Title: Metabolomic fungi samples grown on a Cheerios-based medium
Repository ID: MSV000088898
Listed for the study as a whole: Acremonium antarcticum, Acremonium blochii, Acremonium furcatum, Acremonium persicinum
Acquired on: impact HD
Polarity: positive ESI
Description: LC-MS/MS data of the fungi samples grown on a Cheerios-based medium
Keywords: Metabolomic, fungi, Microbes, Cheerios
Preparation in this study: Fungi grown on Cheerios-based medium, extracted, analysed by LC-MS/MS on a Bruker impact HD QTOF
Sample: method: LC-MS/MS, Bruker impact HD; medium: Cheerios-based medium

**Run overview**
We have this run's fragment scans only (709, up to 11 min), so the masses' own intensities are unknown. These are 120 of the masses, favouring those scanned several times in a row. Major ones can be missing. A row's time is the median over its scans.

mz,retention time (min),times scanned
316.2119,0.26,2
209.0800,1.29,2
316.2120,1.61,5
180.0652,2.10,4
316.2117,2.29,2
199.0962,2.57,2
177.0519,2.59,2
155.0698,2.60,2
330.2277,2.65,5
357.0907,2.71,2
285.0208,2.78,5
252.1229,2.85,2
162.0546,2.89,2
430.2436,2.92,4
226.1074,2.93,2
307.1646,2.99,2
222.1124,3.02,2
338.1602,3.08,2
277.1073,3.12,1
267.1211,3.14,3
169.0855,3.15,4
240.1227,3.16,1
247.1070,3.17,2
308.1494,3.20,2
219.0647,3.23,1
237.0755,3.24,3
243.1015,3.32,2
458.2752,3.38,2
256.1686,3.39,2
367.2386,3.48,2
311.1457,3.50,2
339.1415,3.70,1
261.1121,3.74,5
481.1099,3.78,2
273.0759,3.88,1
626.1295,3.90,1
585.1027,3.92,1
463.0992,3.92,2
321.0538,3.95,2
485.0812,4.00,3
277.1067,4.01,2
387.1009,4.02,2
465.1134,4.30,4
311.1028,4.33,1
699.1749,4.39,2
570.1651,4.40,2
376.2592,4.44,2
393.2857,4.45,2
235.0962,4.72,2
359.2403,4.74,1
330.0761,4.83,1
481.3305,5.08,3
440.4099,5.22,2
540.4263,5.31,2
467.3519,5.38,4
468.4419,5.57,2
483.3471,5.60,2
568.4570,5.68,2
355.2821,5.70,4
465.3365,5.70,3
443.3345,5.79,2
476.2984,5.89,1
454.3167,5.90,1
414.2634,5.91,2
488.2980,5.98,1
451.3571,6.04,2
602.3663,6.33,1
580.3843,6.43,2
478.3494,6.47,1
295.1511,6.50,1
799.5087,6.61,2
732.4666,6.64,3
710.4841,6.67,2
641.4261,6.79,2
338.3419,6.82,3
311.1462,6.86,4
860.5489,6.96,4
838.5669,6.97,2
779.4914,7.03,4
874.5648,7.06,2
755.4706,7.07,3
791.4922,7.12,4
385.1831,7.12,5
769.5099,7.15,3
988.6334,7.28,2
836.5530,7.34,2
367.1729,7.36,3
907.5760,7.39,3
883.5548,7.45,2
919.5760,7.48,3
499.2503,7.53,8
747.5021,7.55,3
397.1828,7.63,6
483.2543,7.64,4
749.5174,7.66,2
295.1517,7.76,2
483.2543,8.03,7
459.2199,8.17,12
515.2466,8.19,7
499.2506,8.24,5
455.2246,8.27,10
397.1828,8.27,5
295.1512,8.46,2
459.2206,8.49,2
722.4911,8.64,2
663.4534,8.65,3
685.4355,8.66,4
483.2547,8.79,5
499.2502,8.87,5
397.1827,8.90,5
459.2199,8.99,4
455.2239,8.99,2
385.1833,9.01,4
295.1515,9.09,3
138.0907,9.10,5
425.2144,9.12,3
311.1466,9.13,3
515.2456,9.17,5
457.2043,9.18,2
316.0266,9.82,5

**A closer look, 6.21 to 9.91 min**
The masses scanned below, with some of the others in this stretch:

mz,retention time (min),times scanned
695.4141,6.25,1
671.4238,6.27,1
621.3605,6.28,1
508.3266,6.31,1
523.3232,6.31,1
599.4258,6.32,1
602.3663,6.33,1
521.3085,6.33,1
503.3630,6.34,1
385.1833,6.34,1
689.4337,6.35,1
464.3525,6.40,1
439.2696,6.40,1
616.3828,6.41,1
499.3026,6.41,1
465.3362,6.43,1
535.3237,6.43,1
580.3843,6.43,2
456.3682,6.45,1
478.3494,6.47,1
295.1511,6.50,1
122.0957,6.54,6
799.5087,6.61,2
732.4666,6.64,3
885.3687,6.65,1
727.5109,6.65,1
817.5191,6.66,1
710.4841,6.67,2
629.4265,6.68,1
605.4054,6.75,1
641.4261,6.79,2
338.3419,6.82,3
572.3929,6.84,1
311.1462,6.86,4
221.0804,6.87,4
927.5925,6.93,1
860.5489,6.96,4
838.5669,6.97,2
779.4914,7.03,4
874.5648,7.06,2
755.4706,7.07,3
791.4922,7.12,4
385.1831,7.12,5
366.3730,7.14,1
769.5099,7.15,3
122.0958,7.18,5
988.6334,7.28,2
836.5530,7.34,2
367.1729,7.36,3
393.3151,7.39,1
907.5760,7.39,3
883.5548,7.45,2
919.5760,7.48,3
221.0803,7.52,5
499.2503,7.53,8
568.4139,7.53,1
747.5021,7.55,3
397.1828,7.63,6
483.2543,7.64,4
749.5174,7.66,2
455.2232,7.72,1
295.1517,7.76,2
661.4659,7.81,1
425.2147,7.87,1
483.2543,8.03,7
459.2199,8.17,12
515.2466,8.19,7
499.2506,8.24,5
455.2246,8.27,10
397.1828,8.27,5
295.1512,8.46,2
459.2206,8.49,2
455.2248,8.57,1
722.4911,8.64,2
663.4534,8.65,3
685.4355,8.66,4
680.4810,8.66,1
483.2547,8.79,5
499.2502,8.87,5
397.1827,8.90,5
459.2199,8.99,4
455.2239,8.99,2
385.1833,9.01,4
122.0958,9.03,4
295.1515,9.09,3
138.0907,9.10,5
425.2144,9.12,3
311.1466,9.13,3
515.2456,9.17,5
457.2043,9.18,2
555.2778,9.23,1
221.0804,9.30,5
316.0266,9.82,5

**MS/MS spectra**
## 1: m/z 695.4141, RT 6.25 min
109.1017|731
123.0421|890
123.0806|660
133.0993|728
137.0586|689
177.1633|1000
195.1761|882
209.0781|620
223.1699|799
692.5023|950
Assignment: Composition C41H59O9+; not identified further. A better scan would help confirm this.

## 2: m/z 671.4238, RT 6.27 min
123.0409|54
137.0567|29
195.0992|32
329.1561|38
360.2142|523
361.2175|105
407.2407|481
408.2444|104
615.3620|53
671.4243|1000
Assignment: Mass differences fit C4H8 to 615.3620. Tentative formulas, best first: C36H60N2NaO8+, score 0.12.

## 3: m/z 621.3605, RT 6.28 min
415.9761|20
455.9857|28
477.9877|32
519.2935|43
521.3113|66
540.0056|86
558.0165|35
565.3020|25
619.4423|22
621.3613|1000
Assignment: No confident match or formula.

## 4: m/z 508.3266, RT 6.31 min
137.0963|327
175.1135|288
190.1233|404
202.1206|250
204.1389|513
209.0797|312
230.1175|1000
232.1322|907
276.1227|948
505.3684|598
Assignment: Ion formula probably C28H46NO7+. Confidence 0.59.
Peak assignments:
  137.0963 C9H13O+
  209.0797 C11H13O4+
  230.1175 C14H16NO2+
  232.1322 C14H18NO2+
  276.1227 C15H18NO4+

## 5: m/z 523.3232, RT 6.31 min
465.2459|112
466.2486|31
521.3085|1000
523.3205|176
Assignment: Not annotated.

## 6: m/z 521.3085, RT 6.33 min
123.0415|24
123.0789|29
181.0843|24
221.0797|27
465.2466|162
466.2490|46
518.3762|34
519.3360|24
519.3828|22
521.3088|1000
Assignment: Composition C27H46NaO8+; not identified further. A better scan would help confirm this.

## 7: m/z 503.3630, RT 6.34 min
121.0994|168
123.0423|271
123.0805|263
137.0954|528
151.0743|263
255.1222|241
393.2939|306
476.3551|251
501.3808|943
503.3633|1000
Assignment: Low-mass fragments fit 137.0954 C9H13O+.

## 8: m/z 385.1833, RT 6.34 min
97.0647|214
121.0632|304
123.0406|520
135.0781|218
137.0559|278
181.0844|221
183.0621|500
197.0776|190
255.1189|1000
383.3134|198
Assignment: Ion formula probably C19H29O8+. A better scan would help confirm this. Much of the strong signal is not assigned to this ion.

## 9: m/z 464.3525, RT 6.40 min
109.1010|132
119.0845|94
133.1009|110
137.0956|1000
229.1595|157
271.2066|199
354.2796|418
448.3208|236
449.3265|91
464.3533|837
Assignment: Low-mass fragments fit 137.0956 C9H13O+, 133.1009 C10H13+, 119.0845 C9H11+, 109.1010 C8H13+.

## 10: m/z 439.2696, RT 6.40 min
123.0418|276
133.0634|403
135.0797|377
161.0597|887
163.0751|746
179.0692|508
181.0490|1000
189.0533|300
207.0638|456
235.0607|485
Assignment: Ion C24H39O7+, likely [M+H]+ of C24H38O7; structure open. Confidence 0.76.
Peak assignments:
  133.0634 C9H9O+
  135.0797 C9H11O+
  161.0597 C10H9O2+
  163.0751 C10H11O2+
  179.0692 C10H11O3+
  181.0490 C9H9O4+
  189.0533 C11H9O3+
  207.0638 C11H11O4+

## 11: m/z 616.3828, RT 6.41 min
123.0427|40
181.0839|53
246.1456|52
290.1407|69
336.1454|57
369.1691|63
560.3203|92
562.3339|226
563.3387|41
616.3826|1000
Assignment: Mass differences fit C4H8 to 560.3203.

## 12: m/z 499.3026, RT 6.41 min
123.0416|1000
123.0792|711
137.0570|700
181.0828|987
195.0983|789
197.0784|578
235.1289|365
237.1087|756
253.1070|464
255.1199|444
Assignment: Ion formula probably C28H44NaO6+. Confidence 0.68.
Peak assignments:
  137.0570 C6H10NaO2+
  181.0828 C8H14NaO3+
  195.0983 C9H16NaO3+
  197.0784 C8H14NaO4+
  235.1289 C12H20NaO3+
  237.1087 C11H18NaO4+
  253.1070 C13H17O5+
  255.1199 C11H20NaO5+

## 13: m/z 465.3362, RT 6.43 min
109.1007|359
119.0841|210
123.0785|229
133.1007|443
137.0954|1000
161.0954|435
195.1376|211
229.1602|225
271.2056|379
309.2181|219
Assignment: Ion formula probably C31H45O3+. Confidence 0.63.
Peak assignments:
  109.1007 C8H13+
  119.0841 C9H11+
  133.1007 C10H13+
  137.0954 C9H13O+
  161.0954 C11H13O+
  195.1376 C12H19O2+
  271.2056 C19H27O+ (loss of C12H18O2)

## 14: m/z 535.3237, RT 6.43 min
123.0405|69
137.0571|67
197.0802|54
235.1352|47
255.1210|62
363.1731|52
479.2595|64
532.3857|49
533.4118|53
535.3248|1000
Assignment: Ion formula probably C28H48NaO8+. Confidence 0.59.
Peak assignments:
  137.0571 C6H10NaO2+
  197.0802 C10H13O4+
  255.1210 C13H19O5+
  479.2595 C24H40NaO8+ (loss of C4H8)
  535.3248 precursor

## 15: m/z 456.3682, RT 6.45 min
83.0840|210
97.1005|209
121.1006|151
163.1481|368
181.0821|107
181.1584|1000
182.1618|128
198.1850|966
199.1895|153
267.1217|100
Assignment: Ion formula probably C26H50NO5+. Confidence 0.59.
Peak assignments:
  97.1005 C7H13+
  121.1006 C9H13+
  163.1481 C12H19+
  181.1584 C12H21O+
  198.1850 C12H24NO+

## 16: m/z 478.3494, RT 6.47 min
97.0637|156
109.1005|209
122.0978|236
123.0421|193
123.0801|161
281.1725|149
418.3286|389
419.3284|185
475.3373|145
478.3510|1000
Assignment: Mass differences fit C2H4O2 to 418.3286. Low-mass fragments fit 109.1005 C8H13+.

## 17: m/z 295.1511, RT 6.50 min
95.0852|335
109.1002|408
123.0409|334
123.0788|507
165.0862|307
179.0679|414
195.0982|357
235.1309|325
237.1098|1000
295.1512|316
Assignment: Ion formula probably C14H24NaO5+. Confidence 0.57.
Peak assignments:
  95.0852 C7H11+
  109.1002 C8H13+ (loss of C6H11NaO5)
  179.0679 C8H12NaO3+ (loss of C6H12O2)
  195.0982 C9H16NaO3+ (loss of C5H8O2)
  237.1098 C11H18NaO4+ (loss of C3H6O)
  295.1512 precursor

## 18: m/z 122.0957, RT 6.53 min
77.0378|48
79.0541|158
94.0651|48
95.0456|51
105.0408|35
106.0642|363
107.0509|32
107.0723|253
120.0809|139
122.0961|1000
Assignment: Composition C8H12N+; not identified further. Confidence 0.92.
Peak assignments:
  77.0378 C6H5+ (loss of C2H7N)
  79.0541 C6H7+ (loss of C2H5N)
  94.0651 C6H8N+ (loss of C2H4)
  106.0642 C7H8N+ (loss of CH4)
  107.0723 C7H9N+•
  122.0961 precursor

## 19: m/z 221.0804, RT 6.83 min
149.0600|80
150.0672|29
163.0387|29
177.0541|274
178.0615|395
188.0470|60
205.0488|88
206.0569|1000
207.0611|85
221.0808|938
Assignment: Level 3: C12H12O4 | [M+H]+ | Eugenitin or isomer | COc1cc2oc(C)cc(=O)c2c(O)c1C. Belongs to Organoheterocyclic compounds / Benzopyrans.
Peak assignments:
  149.0600 C9H9O2+ (loss of C3H4O2)
  177.0541 C10H9O3+ (loss of C2H4O)
  178.0615 C10H10O3+•
  205.0488 C11H9O4+ (loss of CH4)
  206.0569 C11H10O4+•
  221.0808 precursor

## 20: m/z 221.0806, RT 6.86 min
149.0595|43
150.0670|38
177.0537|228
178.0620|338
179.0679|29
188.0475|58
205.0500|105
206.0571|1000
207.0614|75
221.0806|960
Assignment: [M+H]+ of C12H12O4. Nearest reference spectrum Eugenitin, COc1cc2oc(C)cc(=O)c2c(O)c1C; the fit is partial, so an isomer is as likely.
Peak assignments:
  149.0595 C9H9O2+ (loss of C3H4O2)
  177.0537 C10H9O3+ (loss of C2H4O)
  178.0620 C10H10O3+•
  206.0571 C11H10O4+•
  221.0806 precursor

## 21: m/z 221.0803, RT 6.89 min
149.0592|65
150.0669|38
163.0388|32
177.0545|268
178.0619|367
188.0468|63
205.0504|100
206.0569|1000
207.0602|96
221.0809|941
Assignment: Formula C12H12O4, ion [M+H]+. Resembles Eugenitin (COc1cc2oc(C)cc(=O)c2c(O)c1C) but not peak for peak; possibly an isomer.
Peak assignments:
  149.0592 C9H9O2+ (loss of C3H4O2)
  177.0545 C10H9O3+ (loss of C2H4O)
  178.0619 C10H10O3+•
  206.0569 C11H10O4+•
  221.0809 precursor

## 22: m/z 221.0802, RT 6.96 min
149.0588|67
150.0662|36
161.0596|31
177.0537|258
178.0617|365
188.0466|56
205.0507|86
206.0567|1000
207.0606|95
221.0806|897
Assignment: Formula C12H12O4, ion [M+H]+. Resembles Eugenitin (COc1cc2oc(C)cc(=O)c2c(O)c1C) but not peak for peak; possibly an isomer.
Peak assignments:
  149.0588 C9H9O2+ (loss of C3H4O2)
  161.0596 C10H9O2+ (loss of C2H4O2)
  177.0537 C10H9O3+ (loss of C2H4O)
  178.0617 C10H10O3+•
  206.0567 C11H10O4+•
  221.0806 precursor

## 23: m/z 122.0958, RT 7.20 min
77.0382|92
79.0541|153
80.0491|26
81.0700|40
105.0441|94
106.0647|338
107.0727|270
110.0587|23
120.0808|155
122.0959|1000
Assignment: Composition C8H12N+; not identified further. Confidence 0.92.
Peak assignments:
  77.0382 C6H5+ (loss of C2H7N)
  79.0541 C6H7+ (loss of C2H5N)
  80.0491 C5H6N+ (loss of C3H6)
  81.0700 C6H9+ (loss of C2H3N)
  106.0647 C7H8N+ (loss of CH4)
  107.0727 C7H9N+•
  122.0959 precursor

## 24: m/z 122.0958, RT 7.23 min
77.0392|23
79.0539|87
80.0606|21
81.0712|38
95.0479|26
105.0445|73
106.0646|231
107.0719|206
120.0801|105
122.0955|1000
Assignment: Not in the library, but it fragments like 3,5-Dimethylpyridine (Cc1cncc(C)c1) offset by +14.0157 = +CH2. Likely C8H11N, observed as [M+H]+. Likely change: one more CH2 (methylated form or homolog). The scaffold is a hypothesis.
Peak assignments:
  77.0392 C6H5+ (loss of C2H7N)
  79.0539 C6H7+ (loss of C2H5N)
  106.0646 C7H8N+ (loss of CH4)
  107.0719 C7H9N+•
  122.0955 precursor

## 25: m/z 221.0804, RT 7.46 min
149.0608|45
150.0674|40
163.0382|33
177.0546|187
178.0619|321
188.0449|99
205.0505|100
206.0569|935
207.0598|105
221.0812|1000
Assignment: Level 3: C12H12O4 | [M+H]+ | Eugenitin or isomer | COc1cc2oc(C)cc(=O)c2c(O)c1C. Compound class: Organoheterocyclic compounds / Benzopyrans.
Peak assignments:
  177.0546 C10H9O3+ (loss of C2H4O)
  178.0619 C10H10O3+•
  206.0569 C11H10O4+•
  221.0812 precursor

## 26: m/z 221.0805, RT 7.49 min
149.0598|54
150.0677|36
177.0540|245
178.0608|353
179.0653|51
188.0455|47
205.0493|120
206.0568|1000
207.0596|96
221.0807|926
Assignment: Likely Eugenitin, COc1cc2oc(C)cc(=O)c2c(O)c1C or a close isomer (C12H12O4, [M+H]+). Confidence 0.78. Class: Benzopyrans.
Possible structures for C12H12O4 [M+H]+ (probability):
  Eugenitin, COc1cc2oc(C)cc(=O)c2c(O)c1C (0.18)
  2,6-dimethyl-5-methoxyl-7-hydroxylchromone, COc1c(C)c(O)cc2oc(C)cc(=O)c12 (0.06)
  Isoeugenitin, COc1cc(O)c2c(=O)cc(C)oc2c1C (0.04)
  none of these (0.72)
Peak assignments:
  149.0598 C9H9O2+ (loss of C3H4O2)
  177.0540 C10H9O3+ (loss of C2H4O)
  178.0608 C10H10O3+•
  205.0493 C11H9O4+ (loss of CH4)
  206.0568 C11H10O4+•
  221.0807 precursor

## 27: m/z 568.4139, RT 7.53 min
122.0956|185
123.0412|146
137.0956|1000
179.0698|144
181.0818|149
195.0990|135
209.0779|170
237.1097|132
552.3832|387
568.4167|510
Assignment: Low-mass fragments fit 137.0956 C9H13O+, 122.0956 C8H12N+.

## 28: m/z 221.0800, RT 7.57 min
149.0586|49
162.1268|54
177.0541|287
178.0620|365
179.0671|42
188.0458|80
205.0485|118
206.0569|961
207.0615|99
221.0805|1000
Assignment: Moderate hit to Eugenitin, COc1cc2oc(C)cc(=O)c2c(O)c1C; C12H12O4 as [M+H]+. The formula is firmer than the structure. Class: Organoheterocyclic compounds > Benzopyrans.
Peak assignments:
  149.0586 C9H9O2+ (loss of C3H4O2)
  177.0541 C10H9O3+ (loss of C2H4O)
  178.0620 C10H10O3+•
  205.0485 C11H9O4+ (loss of CH4)
  206.0569 C11H10O4+•
  221.0805 precursor

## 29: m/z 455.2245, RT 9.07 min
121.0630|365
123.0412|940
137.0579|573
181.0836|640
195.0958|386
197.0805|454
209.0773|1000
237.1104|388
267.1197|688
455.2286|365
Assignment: Ion C21H36NaO9+, likely [M+Na]+ of C21H36O9; structure open. A better scan would help confirm this. Confidence 0.78.
Peak assignments:
  181.0836 C8H14NaO3+
  197.0805 C10H13O4+
  209.0773 C9H14NaO4+
  237.1104 C13H17O4+
  267.1197 C12H20NaO5+ (loss of C9H16O4)
  455.2286 precursor

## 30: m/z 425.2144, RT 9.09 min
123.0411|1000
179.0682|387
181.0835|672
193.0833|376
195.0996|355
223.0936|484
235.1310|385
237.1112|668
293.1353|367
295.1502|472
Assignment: Ion C20H34NaO8+, likely [M+Na]+ of C20H34O8; structure open. A better scan would help confirm this. Confidence 0.86.
Peak assignments:
  179.0682 C8H12NaO3+
  181.0835 C8H14NaO3+
  193.0833 C9H14NaO3+
  223.0936 C10H16NaO4+
  235.1310 C14H19O3+
  237.1112 C13H17O4+
  293.1353 C14H22NaO5+ (loss of C6H12O3)
  295.1502 C14H24NaO5+ (loss of C6H10O3)

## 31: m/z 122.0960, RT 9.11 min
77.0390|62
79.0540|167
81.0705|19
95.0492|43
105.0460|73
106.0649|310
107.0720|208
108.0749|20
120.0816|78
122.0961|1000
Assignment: Ion C8H12N+, likely [M+H]+ of C8H11N; structure open. Confidence 0.89.
Possible structures for C8H11N [M+H]+ (probability):
  2,4,6-Trimethylpyridine, Cc1cc(C)nc(C)c1 (0.21)
  3,5-Xylidine, Cc1cc(C)cc(N)c1 (0.04)
  2,3-Xylidine, Cc1cccc(N)c1C (0.03)
  2,4-Dimethylaniline, Cc1ccc(N)c(C)c1 (0.03)
  none of these (0.69)
Peak assignments:
  77.0390 C6H5+ (loss of C2H7N)
  79.0540 C6H7+ (loss of C2H5N)
  81.0705 C6H9+ (loss of C2H3N)
  106.0649 C7H8N+ (loss of CH4)
  107.0720 C7H9N+•
  122.0961 precursor

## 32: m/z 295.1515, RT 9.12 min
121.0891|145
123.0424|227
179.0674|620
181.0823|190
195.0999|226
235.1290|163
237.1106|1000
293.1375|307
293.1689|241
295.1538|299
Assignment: Ion formula probably C14H24NaO5+.

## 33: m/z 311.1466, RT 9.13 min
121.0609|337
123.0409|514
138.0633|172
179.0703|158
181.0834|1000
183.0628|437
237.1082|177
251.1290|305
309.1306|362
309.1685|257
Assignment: Ion formula probably C14H24NaO6+. The call may need more than this one scan. Confidence 0.62.
Peak assignments:
  181.0834 C8H14NaO3+ (loss of C6H10O3)
  183.0628 C7H12NaO4+ (loss of C7H12O2)
  237.1082 C11H18NaO4+ (loss of C3H6O2)

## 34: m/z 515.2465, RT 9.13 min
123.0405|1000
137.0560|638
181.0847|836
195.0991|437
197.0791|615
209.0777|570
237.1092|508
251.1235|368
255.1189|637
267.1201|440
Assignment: Ion formula probably C21H35N6O9+. The call may need more than this one scan. Confidence 0.76.
Peak assignments:
  181.0847 C10H13O3+
  195.0991 C7H11N6O+
  197.0791 C8H11N3O3+•
  209.0777 C7H9N6O2+
  237.1092 C9H13N6O2+

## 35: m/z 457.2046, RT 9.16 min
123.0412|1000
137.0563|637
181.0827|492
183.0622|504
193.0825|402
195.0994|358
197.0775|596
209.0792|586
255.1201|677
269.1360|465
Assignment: Ion C20H34NaO10+, likely [M+Na]+ of C20H34O10; structure open. A better scan would help confirm this. Confidence 0.78.
Peak assignments:
  137.0563 C6H10NaO2+
  181.0827 C8H14NaO3+
  183.0622 C7H12NaO4+
  193.0825 C9H14NaO3+
  195.0994 C9H16NaO3+
  197.0775 C8H14NaO4+
  209.0792 C11H13O4+
  255.1201 C11H20NaO5+
  269.1360 C12H22NaO5+ (loss of C8H12O5)

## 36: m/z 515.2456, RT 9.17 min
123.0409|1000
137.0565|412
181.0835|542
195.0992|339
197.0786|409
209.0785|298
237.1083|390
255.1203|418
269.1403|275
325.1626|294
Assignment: Ion formula probably C21H35N6O9+. The call may need more than this one scan. Confidence 0.81.
Peak assignments:
  181.0835 C6H9N6O+
  197.0786 C8H11N3O3+•
  209.0785 C9H11N3O3+•
  255.1203 C11H17N3O4+•
  269.1403 C17H19NO2+•
  325.1626 C17H25O6+ (loss of C4H10N6O3)

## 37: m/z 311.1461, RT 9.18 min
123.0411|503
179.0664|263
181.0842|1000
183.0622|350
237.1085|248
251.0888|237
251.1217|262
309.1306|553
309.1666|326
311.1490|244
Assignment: Ion formula probably C14H24NaO6+. The call may need more than this one scan.

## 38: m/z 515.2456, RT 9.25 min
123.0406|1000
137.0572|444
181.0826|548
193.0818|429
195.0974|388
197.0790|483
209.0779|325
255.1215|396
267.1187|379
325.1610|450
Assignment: Ion formula probably C21H35N6O9+. The call may need more than this one scan. Confidence 0.79.
Peak assignments:
  181.0826 C6H9N6O+
  197.0790 C8H11N3O3+•
  209.0779 C7H9N6O2+
  255.1215 C13H19O5+
  325.1610 C13H21N6O4+ (loss of C8H14O5)

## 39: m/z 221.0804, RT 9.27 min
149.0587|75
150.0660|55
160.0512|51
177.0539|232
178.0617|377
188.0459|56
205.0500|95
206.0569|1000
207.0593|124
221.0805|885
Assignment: Likely Eugenitin, COc1cc2oc(C)cc(=O)c2c(O)c1C or a close isomer (C12H12O4, [M+H]+). Confidence 0.78. Class: Benzopyrans.
Possible structures for C12H12O4 [M+H]+ (probability):
  Eugenitin, COc1cc2oc(C)cc(=O)c2c(O)c1C (0.18)
  2,6-dimethyl-5-methoxyl-7-hydroxylchromone, COc1c(C)c(O)cc2oc(C)cc(=O)c12 (0.06)
  Isoeugenitin, COc1cc(O)c2c(=O)cc(C)oc2c1C (0.04)
  none of these (0.72)
Peak assignments:
  149.0587 C9H9O2+ (loss of C3H4O2)
  177.0539 C10H9O3+ (loss of C2H4O)
  178.0617 C10H10O3+•
  206.0569 C11H10O4+•
  221.0805 precursor

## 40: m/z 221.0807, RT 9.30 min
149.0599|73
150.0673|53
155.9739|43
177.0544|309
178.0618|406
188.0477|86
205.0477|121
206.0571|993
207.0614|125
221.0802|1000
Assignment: Likely Eugenitin, COc1cc2oc(C)cc(=O)c2c(O)c1C or a close isomer (C12H12O4, [M+H]+). Confidence 0.77. Class: Benzopyrans.
Possible structures for C12H12O4 [M+H]+ (probability):
  Eugenitin, COc1cc2oc(C)cc(=O)c2c(O)c1C (0.18)
  2,6-dimethyl-5-methoxyl-7-hydroxylchromone, COc1c(C)c(O)cc2oc(C)cc(=O)c12 (0.06)
  Isoeugenitin, COc1cc(O)c2c(=O)cc(C)oc2c1C (0.04)
  none of these (0.72)
Peak assignments:
  149.0599 C9H9O2+ (loss of C3H4O2)
  177.0544 C10H9O3+ (loss of C2H4O)
  178.0618 C10H10O3+•
  206.0571 C11H10O4+•
  221.0802 precursor

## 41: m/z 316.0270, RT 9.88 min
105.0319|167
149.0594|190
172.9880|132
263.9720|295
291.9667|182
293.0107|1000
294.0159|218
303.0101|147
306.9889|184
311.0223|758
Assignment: No confident match or formula.

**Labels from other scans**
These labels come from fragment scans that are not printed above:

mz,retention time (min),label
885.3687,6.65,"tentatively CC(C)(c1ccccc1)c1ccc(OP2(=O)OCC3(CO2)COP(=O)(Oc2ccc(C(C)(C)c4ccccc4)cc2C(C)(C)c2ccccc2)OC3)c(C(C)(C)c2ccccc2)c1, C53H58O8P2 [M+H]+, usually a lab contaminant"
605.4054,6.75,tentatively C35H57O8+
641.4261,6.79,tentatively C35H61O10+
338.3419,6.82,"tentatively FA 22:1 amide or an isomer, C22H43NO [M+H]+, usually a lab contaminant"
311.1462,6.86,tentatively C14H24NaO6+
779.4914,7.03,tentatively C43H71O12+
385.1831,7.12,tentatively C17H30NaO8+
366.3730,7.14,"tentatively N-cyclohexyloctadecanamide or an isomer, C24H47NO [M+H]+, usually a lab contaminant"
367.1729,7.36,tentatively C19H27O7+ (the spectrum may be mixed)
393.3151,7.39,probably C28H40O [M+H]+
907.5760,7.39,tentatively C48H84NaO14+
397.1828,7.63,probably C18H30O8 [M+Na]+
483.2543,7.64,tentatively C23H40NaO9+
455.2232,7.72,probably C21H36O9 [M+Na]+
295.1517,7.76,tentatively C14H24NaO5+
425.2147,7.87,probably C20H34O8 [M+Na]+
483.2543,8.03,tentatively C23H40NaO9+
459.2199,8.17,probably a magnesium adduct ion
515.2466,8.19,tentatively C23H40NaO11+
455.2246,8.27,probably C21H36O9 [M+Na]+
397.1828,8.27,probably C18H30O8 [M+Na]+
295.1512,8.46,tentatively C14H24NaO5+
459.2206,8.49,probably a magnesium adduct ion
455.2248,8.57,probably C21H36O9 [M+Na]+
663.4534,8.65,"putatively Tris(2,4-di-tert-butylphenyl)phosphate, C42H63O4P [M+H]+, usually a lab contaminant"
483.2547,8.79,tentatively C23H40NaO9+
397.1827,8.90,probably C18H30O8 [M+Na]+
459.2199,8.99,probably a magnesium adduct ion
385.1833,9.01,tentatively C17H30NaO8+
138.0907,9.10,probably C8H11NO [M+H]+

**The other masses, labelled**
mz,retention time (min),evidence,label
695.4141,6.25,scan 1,probably C41H59O9+
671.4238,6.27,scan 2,unknown
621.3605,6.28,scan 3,unknown
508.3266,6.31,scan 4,tentatively C28H46NO7+
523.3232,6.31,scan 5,unknown
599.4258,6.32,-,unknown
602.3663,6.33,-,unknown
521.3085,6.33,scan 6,probably C27H46NaO8+
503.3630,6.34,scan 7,unknown
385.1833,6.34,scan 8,tentatively C19H29O8+ (the spectrum may be mixed)
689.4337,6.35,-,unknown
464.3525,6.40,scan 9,unknown
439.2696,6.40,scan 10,probably C24H38O7 [M+H]+
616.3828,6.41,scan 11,unknown
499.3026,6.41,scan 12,tentatively C28H44NaO6+
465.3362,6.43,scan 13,tentatively C31H45O3+
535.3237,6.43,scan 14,tentatively C28H48NaO8+
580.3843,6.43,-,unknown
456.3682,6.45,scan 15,tentatively C26H50NO5+
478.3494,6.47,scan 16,unknown
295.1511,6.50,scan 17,tentatively C14H24NaO5+
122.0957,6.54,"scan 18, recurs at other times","C8H12N+ (perhaps background, or a peak's tail)"
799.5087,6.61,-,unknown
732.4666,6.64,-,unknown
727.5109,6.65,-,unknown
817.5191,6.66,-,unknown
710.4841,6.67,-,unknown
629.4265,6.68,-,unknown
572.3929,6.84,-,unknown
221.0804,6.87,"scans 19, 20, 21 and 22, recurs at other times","tentatively Eugenitin or an isomer, C12H12O4 [M+H]+ (perhaps background, or a peak's tail)"
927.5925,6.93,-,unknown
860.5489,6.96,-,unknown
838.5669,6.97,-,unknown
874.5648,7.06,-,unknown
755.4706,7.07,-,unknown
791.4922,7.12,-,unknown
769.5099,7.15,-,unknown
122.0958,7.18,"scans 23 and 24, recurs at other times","probably C8H11N [M+H]+ (perhaps background, or a peak's tail)"
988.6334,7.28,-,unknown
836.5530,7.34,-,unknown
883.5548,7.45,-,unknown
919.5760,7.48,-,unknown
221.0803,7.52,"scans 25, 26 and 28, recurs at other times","likely Eugenitin or an isomer, C12H12O4 [M+H]+ (perhaps background, or a peak's tail)"
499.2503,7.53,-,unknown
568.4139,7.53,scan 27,unknown
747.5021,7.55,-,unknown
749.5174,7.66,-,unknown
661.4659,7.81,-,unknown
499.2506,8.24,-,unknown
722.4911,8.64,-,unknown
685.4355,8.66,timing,"probably [M+Na]+ of the molecule that gives 663.4534 (putatively Tris(2,4-di-tert-butylphenyl)phosphate), usually a lab contaminant"
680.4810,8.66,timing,"probably [M+NH4]+ of the molecule that gives 663.4534 (putatively Tris(2,4-di-tert-butylphenyl)phosphate), usually a lab contaminant"
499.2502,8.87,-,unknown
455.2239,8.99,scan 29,probably C21H36O9 [M+Na]+
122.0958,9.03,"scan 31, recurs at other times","probably C8H11N [M+H]+ (perhaps background, or a peak's tail)"
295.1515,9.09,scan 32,tentatively C14H24NaO5+
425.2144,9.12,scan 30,probably C20H34O8 [M+Na]+
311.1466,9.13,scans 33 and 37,tentatively C14H24NaO6+
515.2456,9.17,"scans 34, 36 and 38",tentatively C21H35N6O9+
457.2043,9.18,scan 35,probably C20H34O10 [M+Na]+
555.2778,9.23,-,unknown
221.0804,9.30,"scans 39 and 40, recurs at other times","likely Eugenitin or an isomer, C12H12O4 [M+H]+ (perhaps background, or a peak's tail)"
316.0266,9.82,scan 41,unknown

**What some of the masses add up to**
- At 8.65 min, 3 masses probably come from one molecule, putatively Tris(2,4-di-tert-butylphenyl)phosphate (C42H63O4P), usually a lab contaminant: 663.4534 [M+H]+, 685.4355 [M+Na]+ and 680.4810 [M+NH4]+.